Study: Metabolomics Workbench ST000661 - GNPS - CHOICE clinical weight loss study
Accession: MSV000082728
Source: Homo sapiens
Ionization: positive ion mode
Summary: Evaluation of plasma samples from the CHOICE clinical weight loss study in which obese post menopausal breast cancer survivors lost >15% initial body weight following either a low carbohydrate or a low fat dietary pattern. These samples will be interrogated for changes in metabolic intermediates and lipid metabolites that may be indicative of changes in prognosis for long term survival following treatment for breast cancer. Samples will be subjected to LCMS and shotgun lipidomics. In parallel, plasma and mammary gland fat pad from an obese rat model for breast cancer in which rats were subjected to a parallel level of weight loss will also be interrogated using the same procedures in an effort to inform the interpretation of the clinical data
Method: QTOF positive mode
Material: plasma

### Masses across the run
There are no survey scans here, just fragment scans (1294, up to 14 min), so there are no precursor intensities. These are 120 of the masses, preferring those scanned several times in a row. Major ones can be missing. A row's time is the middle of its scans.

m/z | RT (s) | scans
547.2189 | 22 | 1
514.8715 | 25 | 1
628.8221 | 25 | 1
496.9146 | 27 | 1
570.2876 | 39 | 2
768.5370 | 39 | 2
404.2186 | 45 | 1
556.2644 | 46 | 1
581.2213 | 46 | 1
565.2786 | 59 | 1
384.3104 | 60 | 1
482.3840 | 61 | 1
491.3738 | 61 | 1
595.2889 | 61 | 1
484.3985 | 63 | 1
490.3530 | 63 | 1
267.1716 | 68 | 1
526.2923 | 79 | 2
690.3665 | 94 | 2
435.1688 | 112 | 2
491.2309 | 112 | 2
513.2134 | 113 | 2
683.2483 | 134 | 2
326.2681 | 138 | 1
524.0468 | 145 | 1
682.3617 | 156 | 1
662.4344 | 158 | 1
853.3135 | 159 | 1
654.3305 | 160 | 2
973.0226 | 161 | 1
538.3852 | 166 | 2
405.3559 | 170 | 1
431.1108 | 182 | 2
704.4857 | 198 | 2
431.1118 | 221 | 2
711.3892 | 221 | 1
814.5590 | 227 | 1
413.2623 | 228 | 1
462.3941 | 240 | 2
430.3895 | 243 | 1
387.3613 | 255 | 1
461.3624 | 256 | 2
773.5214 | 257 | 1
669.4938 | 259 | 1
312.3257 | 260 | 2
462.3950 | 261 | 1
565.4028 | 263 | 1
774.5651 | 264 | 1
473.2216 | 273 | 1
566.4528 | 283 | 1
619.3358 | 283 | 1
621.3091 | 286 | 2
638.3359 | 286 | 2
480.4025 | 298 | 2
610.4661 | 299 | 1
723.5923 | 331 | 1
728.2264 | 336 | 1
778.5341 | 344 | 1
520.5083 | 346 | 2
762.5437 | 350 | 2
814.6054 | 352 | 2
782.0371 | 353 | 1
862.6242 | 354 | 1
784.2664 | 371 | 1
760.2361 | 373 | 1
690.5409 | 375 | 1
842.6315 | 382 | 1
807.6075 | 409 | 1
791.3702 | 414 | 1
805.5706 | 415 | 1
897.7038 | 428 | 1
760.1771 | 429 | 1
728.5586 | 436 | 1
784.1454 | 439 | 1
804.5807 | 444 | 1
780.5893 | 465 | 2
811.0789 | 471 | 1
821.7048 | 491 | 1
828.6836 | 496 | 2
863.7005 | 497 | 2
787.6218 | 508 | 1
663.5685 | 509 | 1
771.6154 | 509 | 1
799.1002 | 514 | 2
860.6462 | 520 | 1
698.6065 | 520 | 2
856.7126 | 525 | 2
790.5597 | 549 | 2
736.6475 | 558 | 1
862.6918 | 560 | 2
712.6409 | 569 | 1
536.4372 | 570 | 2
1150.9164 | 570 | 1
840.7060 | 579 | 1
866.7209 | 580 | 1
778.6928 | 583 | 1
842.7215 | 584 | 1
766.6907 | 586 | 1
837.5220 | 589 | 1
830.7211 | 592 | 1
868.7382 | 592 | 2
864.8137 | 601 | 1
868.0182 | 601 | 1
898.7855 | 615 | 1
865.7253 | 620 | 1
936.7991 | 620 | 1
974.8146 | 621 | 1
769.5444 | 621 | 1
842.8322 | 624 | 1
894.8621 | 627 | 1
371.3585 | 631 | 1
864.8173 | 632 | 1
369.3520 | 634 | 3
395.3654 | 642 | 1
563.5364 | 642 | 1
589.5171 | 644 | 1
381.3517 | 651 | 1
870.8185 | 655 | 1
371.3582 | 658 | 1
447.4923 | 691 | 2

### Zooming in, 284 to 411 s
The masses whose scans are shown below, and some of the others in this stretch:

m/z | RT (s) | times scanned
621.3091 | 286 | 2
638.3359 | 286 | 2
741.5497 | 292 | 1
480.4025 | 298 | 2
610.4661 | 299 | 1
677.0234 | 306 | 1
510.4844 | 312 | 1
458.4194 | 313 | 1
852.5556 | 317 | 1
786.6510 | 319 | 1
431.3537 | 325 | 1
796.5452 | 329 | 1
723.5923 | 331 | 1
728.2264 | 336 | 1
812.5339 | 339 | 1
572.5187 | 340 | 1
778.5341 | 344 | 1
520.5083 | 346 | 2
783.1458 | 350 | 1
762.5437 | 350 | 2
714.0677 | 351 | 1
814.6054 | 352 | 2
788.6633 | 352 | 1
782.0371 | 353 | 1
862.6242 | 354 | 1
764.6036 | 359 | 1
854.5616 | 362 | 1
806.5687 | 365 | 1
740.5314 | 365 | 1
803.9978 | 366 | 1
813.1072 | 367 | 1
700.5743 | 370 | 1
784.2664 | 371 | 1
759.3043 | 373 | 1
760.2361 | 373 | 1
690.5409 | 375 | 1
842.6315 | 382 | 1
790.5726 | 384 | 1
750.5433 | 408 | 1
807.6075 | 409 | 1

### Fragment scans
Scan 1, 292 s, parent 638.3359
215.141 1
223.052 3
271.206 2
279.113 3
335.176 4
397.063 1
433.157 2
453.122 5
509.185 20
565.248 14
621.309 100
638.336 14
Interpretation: Ion formula probably C33H54NO7P2+. Confidence 0.59.
Peak formulas, by exact mass: 453.122 C21H27O7P2+; 509.185 C25H35O7P2+; 565.248 C29H43O7P2+ (C4H11N lost); 621.309 C33H51O7P2+ (NH3 lost); 638.336 C33H54NO7P2+ (precursor)
Candidates for C33H50O7P2 [M+NH4]+, with the chance of each: CC(C)(C)c1ccc(OP2OCC3(CO2)COP(=O)(Oc2ccc(C(C)(C)C)cc2C(C)(C)C)OC3)c(C(C)(C)C)c1 0.39; something else 0.61

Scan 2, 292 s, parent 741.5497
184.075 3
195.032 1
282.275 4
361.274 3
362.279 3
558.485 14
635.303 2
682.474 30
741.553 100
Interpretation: Ion formula C39H79N2NaO7P+; adduct and structure open.

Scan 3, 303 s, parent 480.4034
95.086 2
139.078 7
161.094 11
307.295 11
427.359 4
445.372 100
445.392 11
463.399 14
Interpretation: Ion formula probably C29H54NO4+. This ion alone may not settle the call.

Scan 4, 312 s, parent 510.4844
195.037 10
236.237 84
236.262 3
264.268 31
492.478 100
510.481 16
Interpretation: Ion C32H64NO3+, likely [M+H]+ of C32H63NO3; structure open. Confidence 0.98. Likely class: Sphingolipids.
Peak formulas, by exact mass: 236.237 C16H30N+; 264.268 C18H34N+; 492.478 C32H62NO2+ (H2O lost)

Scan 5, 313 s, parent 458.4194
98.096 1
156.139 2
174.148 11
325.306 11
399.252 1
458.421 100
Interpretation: Ion C27H56NO4+, likely [M+H]+ of C27H55NO4; structure open. Confidence 0.94. Likely class: Fatty Acyls.
Peak formulas, by exact mass: 98.096 C6H12N+; 156.139 C9H18NO+; 174.148 C9H20NO2+; 458.421 C27H56NO4+ (precursor)
Candidates for C27H55NO4 [M+H]+, with the chance of each: CCCCCCCCCCCCCCCCCC(=O)OC(C)CN(CC(C)O)CC(C)O (in silico) 0.10; something else 0.90

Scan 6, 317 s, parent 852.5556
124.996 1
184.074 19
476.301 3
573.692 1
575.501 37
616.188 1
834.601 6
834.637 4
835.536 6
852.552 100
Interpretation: Level 4: C43H83NO13P+.
Peak formulas, by exact mass: 184.074 C5H15NO4P+; 476.301 C20H47NO9P+; 835.536 C43H80O13P+ (NH3 lost); 852.552 C43H83NO13P+ (precursor)

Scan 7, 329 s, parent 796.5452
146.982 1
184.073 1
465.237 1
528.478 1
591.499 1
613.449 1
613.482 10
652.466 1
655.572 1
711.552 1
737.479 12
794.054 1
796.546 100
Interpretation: Ion formula C42H80NNaO9P+; adduct and structure open.

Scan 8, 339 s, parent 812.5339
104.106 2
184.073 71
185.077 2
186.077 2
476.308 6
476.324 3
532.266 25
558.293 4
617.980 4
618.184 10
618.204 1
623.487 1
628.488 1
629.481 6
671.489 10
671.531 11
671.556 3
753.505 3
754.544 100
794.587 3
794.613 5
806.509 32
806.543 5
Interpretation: Ion formula probably C44H77NO10P+. What was isolated is the M+2 isotope of that ion.

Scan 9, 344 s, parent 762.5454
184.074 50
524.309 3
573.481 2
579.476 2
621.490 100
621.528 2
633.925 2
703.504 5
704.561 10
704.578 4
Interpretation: Ion formula probably C40H78N2O9P+. What was isolated is the M+1 isotope of that ion. Confidence 0.62.

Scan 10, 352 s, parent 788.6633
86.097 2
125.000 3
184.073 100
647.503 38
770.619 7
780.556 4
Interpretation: A weak lead: SM 39:2;O2, C44H87N2O6P, [M+NH4]+. Confidence 0.68.
Peak formulas, by exact mass: 184.073 C5H15NO4P+

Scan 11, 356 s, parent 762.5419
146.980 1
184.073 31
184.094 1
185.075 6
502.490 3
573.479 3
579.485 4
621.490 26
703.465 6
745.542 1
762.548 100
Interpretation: A weak lead: PC O-36:7, C44H76NO7P, [M+H]+. Confidence 0.63.
Peak formulas, by exact mass: 184.073 C5H15NO4P+; 621.490 C41H65O4+; 762.548 C44H77NO7P+ (precursor)

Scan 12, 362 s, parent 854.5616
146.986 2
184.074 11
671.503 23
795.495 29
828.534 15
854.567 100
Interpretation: Ion C48H82NNaO8P+, likely [M+Na]+ of C48H82NO8P; structure open. Confidence 0.79. Likely class: Glycerophospholipids. This scan alone may not settle the call.
Peak formulas, by exact mass: 795.495 C45H73NaO8P+ (C3H9N lost); 854.567 C48H82NNaO8P+ (precursor)

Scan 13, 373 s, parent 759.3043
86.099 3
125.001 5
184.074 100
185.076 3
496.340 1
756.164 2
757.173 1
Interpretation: Tentative formulas, best first: C29H52N4O17P+, score 0.08. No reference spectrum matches.

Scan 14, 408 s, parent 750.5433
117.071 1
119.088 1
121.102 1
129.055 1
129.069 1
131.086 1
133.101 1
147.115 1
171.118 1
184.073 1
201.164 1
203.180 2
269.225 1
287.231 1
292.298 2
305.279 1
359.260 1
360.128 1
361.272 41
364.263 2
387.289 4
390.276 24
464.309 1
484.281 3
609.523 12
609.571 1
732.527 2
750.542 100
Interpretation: Ion formula C43H77NO7P+; adduct and structure open.

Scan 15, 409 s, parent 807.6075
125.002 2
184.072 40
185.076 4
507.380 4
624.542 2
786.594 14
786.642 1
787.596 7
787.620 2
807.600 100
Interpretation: Ion formula probably C47H85NO7P+. What was isolated is the M+1 isotope of that ion.

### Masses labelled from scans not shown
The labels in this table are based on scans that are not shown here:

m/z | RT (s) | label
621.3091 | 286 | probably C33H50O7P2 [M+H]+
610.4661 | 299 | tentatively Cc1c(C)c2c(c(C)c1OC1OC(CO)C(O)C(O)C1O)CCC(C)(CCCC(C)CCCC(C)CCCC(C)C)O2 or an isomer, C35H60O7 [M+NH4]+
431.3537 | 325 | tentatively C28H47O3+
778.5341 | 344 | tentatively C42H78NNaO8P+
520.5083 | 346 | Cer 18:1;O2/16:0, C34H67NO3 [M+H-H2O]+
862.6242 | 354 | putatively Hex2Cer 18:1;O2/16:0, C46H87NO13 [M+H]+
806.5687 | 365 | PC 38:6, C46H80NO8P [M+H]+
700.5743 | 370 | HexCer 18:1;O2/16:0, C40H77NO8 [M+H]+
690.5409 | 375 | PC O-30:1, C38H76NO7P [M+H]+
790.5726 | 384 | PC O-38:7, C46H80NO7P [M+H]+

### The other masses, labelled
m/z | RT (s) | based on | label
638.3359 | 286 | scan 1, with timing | probably [M+NH4]+ of the molecule that gives 621.3091 (C33H50O7P2)
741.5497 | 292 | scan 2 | probably C39H79N2NaO7P+
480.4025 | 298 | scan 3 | tentatively C29H54NO4+
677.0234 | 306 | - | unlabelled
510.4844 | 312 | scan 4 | probably C32H63NO3 [M+H]+
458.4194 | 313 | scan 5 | probably C27H55NO4 [M+H]+
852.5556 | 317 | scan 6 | C43H83NO13P+
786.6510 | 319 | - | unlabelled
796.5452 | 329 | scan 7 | probably C42H80NNaO9P+
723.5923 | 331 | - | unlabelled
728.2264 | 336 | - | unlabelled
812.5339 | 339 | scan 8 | perhaps an isotope peak of C44H77NO10P+
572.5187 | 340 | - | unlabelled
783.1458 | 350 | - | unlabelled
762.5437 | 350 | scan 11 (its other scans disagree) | tentatively PC O-36:7, C44H76NO7P [M+H]+
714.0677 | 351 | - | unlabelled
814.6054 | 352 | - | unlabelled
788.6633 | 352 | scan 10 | tentatively SM 39:2;O2, C44H87N2O6P [M+NH4]+
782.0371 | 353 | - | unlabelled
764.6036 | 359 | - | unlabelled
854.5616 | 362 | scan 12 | probably C48H82NO8P [M+Na]+
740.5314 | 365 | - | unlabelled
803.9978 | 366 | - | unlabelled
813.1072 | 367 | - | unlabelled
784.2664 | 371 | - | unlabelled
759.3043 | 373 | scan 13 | unlabelled
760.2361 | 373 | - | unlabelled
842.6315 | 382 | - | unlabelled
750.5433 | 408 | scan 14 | probably C43H77NO7P+
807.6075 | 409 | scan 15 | perhaps an isotope peak of C47H85NO7P+

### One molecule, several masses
- At 286 s, 2 masses probably come from one molecule, C33H50O7P2: 621.3091 [M+H]+ and 638.3359 [M+NH4]+.